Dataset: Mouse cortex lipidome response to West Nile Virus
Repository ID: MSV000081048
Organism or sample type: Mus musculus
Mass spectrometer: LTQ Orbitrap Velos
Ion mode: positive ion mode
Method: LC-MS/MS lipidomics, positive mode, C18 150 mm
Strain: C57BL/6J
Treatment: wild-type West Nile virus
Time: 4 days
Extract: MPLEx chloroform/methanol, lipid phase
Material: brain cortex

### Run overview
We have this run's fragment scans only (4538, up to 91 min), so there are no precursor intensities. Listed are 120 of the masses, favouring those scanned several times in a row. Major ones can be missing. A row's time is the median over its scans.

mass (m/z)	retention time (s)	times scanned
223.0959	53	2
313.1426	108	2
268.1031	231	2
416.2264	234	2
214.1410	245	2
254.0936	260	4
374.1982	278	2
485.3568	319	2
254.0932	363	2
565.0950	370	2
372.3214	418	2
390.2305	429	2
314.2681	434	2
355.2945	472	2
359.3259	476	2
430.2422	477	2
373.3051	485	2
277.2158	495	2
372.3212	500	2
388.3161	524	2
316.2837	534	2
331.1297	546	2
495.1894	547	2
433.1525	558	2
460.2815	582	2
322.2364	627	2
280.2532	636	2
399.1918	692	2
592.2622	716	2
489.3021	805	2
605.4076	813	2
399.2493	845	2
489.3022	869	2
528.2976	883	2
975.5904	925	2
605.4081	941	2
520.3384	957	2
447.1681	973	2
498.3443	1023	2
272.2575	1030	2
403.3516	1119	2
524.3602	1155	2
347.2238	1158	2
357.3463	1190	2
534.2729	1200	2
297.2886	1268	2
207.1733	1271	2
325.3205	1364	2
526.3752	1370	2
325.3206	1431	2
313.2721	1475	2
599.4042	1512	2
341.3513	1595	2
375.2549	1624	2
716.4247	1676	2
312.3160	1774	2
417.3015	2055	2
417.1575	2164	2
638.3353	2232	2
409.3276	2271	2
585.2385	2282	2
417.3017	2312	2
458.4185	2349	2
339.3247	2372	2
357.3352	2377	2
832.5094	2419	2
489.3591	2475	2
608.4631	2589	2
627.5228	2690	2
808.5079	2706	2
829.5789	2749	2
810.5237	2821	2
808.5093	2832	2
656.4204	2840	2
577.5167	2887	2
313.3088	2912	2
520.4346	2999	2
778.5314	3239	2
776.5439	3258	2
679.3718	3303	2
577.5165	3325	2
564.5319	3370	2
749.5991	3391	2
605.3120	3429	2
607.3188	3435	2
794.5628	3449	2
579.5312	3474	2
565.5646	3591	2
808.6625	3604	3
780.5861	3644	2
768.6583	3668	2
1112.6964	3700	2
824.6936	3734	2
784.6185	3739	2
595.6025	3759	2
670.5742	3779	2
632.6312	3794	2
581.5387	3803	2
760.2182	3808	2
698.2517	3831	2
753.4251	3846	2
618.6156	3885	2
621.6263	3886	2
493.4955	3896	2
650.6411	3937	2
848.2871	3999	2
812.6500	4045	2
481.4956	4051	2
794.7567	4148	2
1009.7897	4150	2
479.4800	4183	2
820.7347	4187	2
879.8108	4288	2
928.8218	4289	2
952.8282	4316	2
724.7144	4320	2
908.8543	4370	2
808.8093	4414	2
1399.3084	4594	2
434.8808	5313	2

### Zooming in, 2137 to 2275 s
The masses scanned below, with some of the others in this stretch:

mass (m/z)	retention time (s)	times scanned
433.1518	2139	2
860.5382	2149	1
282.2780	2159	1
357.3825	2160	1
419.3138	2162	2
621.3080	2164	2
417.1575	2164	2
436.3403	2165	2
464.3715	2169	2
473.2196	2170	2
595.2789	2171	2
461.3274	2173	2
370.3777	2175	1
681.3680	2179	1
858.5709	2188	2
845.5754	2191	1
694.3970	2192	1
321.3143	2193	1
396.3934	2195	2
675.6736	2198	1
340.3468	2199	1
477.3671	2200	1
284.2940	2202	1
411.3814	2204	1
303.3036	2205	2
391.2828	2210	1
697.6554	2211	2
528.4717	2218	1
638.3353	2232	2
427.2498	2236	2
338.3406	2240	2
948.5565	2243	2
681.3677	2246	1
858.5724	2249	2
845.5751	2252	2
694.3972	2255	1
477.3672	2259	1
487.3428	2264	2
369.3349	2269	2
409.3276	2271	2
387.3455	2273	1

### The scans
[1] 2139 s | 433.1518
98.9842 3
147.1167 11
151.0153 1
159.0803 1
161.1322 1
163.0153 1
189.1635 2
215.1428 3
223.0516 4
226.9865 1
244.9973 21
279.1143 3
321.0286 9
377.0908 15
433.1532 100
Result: Precursor loses C4H8 to 377.0908. By mass alone: 161.1322 C12H17+, 147.1167 C11H15+. Candidate ion formulas, none certain: C19H31O7P2+ 0.35; C24H27NaO4P+ 0.09. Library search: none.

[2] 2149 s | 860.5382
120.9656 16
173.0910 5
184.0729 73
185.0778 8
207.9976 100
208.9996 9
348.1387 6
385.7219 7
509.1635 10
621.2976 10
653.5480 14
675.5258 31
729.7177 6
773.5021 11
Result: Best ion formula, uncertain: C48H79NO10P+. Another ion of the same compound would help confirm this. (p = 0.69).
Peak assignments:
  m/z 184.0729 C5H15NO4P+
  m/z 348.1387 C25H18NO+
  m/z 653.5480 C43H73O4+

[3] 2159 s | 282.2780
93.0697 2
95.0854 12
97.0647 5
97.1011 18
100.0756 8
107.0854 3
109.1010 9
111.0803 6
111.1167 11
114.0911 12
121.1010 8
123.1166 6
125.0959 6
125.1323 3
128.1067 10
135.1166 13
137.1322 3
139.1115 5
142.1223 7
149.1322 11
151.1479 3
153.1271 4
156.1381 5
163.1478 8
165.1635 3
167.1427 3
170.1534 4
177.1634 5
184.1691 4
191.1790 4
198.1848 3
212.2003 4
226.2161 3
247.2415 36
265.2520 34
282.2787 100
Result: Tentatively the lipid FA 18:1 amide (C18H35NO, [M+H]+). (p = 0.51).
Peak assignments:
  m/z 93.0697 C7H9+
  m/z 95.0854 C7H11+ (loss of C11H25NO)
  m/z 97.0647 C6H9O+ (loss of C12H27N)
  m/z 97.1011 C7H13+ (loss of C11H23NO)
  m/z 100.0756 C5H10NO+ (loss of C13H26)
  m/z 107.0854 C8H11+
  m/z 109.1010 C8H13+ (loss of C10H23NO)
  m/z 111.0803 C7H11O+ (loss of C11H25N)
  m/z 111.1167 C8H15+ (loss of C10H21NO)
  m/z 114.0911 C6H12NO+ (loss of C12H24)
  m/z 121.1010 C9H13+
  m/z 123.1166 C9H15+ (loss of C9H21NO)
  m/z 125.0959 C8H13O+ (loss of C10H23N)
  m/z 125.1323 C9H17+ (loss of C9H19NO)
  m/z 128.1067 C7H14NO+ (loss of C11H22)
  m/z 135.1166 C10H15+
  m/z 137.1322 C10H17+ (loss of C8H19NO)
  m/z 139.1115 C9H15O+ (loss of C9H21N)
  m/z 142.1223 C8H16NO+ (loss of C10H20)
  m/z 149.1322 C11H17+
  m/z 151.1479 C11H19+ (loss of C7H17NO)
  m/z 153.1271 C10H17O+ (loss of C8H19N)
  m/z 156.1381 C9H18NO+ (loss of C9H18)
  m/z 165.1635 C12H21+ (loss of C6H15NO)
  m/z 167.1427 C11H19O+ (loss of C7H17N)
  m/z 170.1534 C10H20NO+ (loss of C8H16)
  m/z 184.1691 C11H22NO+ (loss of C7H14)
  m/z 198.1848 C12H24NO+ (loss of C6H12)
  m/z 212.2003 C13H26NO+ (loss of C5H10)
  m/z 226.2161 C14H28NO+ (loss of C4H8)
  m/z 247.2415 C18H31+ (loss of H2O + NH3)
  m/z 265.2520 C18H33O+ (loss of NH3)
  m/z 282.2787 C18H36NO+ (precursor)

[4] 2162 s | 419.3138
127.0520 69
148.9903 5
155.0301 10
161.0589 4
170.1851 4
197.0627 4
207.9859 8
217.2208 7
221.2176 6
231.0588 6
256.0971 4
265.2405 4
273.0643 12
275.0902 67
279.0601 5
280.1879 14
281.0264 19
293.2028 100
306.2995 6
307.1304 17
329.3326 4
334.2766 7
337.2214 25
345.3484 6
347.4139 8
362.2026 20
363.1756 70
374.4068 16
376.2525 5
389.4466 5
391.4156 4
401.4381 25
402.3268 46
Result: Composition C26H43O4+; not identified further. A better scan would help confirm this. Some main peaks are unassigned, so the spectrum may be mixed.

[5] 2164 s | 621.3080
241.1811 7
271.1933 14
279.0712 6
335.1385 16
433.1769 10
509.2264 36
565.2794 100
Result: Composition C33H51O7P2+; not identified further. A better scan would help confirm this.

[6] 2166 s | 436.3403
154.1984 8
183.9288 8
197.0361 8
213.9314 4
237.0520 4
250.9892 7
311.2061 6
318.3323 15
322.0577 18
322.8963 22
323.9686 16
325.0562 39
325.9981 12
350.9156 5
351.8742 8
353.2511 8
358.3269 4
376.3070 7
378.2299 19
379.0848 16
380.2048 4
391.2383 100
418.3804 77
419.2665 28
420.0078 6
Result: Best ion formula, uncertain: C26H46NO4+. Some main peaks are unassigned, so the spectrum may be mixed.

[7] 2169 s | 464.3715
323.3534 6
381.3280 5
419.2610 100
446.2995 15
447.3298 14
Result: Composition C28H50NO4+; not identified further. A better scan would help confirm this. Some main peaks are unassigned, so the spectrum may be mixed.

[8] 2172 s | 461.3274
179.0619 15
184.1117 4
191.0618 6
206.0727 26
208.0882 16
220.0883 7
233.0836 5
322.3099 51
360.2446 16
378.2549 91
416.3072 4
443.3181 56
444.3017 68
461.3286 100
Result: Precursor loses NH3 to 444.3017, H2O to 443.3181. Candidate ion formulas, none certain: C28H46ClN2O+ 0.67. The first would be C28H45ClN2O as [M+H]+. If C28H46ClN2O+: fragment formulas: 444.3017 C28H43ClNO+, 443.3181 C28H44ClN2+, 416.3072 C27H43ClN+, 378.2549 C23H37ClNO+, 360.2446 C23H35ClN+, 322.3099 C21H40NO+, 233.0836 C13H14ClN2+, 220.0883 C13H15ClN+, 208.0882 C12H15ClN+, 206.0727 C12H13ClN+, 191.0618 C12H12Cl+, 184.1117 C13H14N+, 179.0619 C11H12Cl+. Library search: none.

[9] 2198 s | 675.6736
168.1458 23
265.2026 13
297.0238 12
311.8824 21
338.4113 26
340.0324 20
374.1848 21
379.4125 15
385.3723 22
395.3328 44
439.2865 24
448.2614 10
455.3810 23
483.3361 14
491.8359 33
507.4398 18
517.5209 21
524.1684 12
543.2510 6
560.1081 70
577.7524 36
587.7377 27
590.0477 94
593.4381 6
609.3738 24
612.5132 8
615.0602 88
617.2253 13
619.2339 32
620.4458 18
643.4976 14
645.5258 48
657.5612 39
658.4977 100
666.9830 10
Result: Best ion formula, uncertain: C44H87N2O2+. Another ion of the same compound would help confirm this. Some main peaks are unassigned, so the spectrum may be mixed.

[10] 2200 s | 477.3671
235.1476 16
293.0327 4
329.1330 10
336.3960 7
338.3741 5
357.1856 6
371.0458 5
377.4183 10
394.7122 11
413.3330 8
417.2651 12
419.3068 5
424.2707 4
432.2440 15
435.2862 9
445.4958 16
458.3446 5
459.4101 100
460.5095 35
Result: Best ion formula, uncertain: C28H49N2O4+. A better scan would help confirm this.

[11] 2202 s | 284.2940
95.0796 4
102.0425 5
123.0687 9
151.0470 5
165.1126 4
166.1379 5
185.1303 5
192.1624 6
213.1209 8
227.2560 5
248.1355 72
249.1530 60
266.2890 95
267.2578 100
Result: Best ion formula, uncertain: C18H38NO+.

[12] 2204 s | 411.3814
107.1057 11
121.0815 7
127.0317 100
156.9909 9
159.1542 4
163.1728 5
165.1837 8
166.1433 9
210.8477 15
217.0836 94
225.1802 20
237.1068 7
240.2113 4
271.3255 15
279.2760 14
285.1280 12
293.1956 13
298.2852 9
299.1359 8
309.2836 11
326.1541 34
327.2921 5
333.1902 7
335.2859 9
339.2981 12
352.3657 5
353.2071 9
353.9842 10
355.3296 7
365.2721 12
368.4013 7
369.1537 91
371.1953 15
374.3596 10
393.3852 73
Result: Best ion formula, uncertain: C26H51O3+. A better scan would help confirm this. Some main peaks are unassigned, so the spectrum may be mixed.

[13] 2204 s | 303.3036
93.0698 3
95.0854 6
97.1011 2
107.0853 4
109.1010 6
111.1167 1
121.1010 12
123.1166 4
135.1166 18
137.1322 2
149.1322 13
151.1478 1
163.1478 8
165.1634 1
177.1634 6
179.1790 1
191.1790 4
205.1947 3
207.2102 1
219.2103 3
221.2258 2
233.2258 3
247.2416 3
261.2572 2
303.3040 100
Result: Composition C22H39+; not identified further. (p = 1.00).
Peak assignments:
  m/z 93.0698 C7H9+
  m/z 95.0854 C7H11+
  m/z 97.1011 C7H13+
  m/z 107.0853 C8H11+ (loss of C14H28)
  m/z 109.1010 C8H13+ (loss of C14H26)
  m/z 111.1167 C8H15+ (loss of C14H24)
  m/z 121.1010 C9H13+ (loss of C13H26)
  m/z 123.1166 C9H15+ (loss of C13H24)
  m/z 135.1166 C10H15+ (loss of C12H24)
  m/z 137.1322 C10H17+ (loss of C12H22)
  m/z 149.1322 C11H17+ (loss of C11H22)
  m/z 151.1478 C11H19+ (loss of C11H20)
  m/z 163.1478 C12H19+ (loss of C10H20)
  m/z 165.1634 C12H21+ (loss of C10H18)
  m/z 177.1634 C13H21+ (loss of C9H18)
  m/z 179.1790 C13H23+ (loss of C9H16)
  m/z 191.1790 C14H23+ (loss of C8H16)
  m/z 205.1947 C15H25+ (loss of C7H14)
  m/z 207.2102 C15H27+ (loss of C7H12)
  m/z 219.2103 C16H27+ (loss of C6H12)
  m/z 221.2258 C16H29+ (loss of C6H10)
  m/z 233.2258 C17H29+ (loss of C5H10)
  m/z 247.2416 C18H31+ (loss of C4H8)
  m/z 261.2572 C19H33+ (loss of C3H6)
  m/z 303.3040 C22H39+ (precursor)
Chance of each structure for C22H38 [M+H]+:
  CCC=CCC=CCC=CCC=CCCCCCCCCC (in silico), p=0.11
  none of these, p=0.89

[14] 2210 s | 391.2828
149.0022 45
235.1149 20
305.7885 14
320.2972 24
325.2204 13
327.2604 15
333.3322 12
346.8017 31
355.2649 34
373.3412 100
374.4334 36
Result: Best ion formula, uncertain: C24H39O4+. A better scan would help confirm this.

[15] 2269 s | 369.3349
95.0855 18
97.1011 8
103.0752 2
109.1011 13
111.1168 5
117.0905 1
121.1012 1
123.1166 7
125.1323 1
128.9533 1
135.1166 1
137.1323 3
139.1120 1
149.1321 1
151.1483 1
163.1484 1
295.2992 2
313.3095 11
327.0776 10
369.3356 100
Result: Composition C23H45O3+; not identified further. (p = 0.96).
Peak assignments:
  m/z 95.0855 C7H11+
  m/z 97.1011 C7H13+
  m/z 103.0752 C5H11O2+
  m/z 109.1011 C8H13+
  m/z 111.1168 C8H15+
  m/z 117.0905 C6H13O2+
  m/z 121.1012 C9H13+
  m/z 123.1166 C9H15+
  m/z 125.1323 C9H17+
  m/z 135.1166 C10H15+
  m/z 137.1323 C10H17+
  m/z 139.1120 C9H15O+
  m/z 149.1321 C11H17+
  m/z 151.1483 C11H19+
  m/z 163.1484 C12H19+
  m/z 295.2992 C20H39O+ (loss of C3H6O2)
  m/z 313.3095 C20H41O2+ (loss of C3H4O)
  m/z 369.3356 C23H45O3+ (precursor)

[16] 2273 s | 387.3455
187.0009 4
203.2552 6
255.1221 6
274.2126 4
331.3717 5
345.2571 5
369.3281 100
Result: Best ion formula, uncertain: C23H47O4+. Some main peaks are unassigned, so the spectrum may be mixed.

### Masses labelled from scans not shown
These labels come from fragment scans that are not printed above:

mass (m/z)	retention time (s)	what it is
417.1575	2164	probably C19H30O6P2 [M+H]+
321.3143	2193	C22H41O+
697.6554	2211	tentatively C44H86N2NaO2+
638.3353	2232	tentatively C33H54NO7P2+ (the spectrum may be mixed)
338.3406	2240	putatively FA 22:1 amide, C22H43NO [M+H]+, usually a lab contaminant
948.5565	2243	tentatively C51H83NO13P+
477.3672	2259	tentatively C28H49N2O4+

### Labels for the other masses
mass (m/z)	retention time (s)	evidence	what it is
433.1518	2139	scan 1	unknown
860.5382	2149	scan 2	tentatively C48H79NO10P+
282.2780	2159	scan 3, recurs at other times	tentatively FA 18:1 amide, C18H35NO [M+H]+, usually a lab contaminant (perhaps background, or a peak's tail)
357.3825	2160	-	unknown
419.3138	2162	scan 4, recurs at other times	probably C26H43O4+ (the spectrum may be mixed) (perhaps background, or a peak's tail)
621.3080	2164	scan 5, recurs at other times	probably C33H51O7P2+ (perhaps background, or a peak's tail)
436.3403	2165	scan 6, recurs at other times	tentatively C26H46NO4+ (the spectrum may be mixed) (perhaps background, or a peak's tail)
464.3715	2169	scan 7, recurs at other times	probably C28H50NO4+ (the spectrum may be mixed) (perhaps background, or a peak's tail)
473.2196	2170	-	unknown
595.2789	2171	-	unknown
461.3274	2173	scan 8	unknown
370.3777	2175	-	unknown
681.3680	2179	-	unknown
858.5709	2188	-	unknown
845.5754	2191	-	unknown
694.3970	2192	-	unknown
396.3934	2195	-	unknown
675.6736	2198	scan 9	tentatively C44H87N2O2+ (the spectrum may be mixed)
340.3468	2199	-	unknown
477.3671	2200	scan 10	tentatively C28H49N2O4+
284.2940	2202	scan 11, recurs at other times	tentatively C18H38NO+ (perhaps background, or a peak's tail)
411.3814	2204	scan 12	tentatively C26H51O3+ (the spectrum may be mixed)
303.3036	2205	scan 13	C22H39+
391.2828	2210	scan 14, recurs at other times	tentatively C24H39O4+ (perhaps background, or a peak's tail)
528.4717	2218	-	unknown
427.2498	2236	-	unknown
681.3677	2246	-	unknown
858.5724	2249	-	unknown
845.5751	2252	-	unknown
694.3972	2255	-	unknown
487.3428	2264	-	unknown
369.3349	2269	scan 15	C23H45O3+
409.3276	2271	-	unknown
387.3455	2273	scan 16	tentatively C23H47O4+ (the spectrum may be mixed)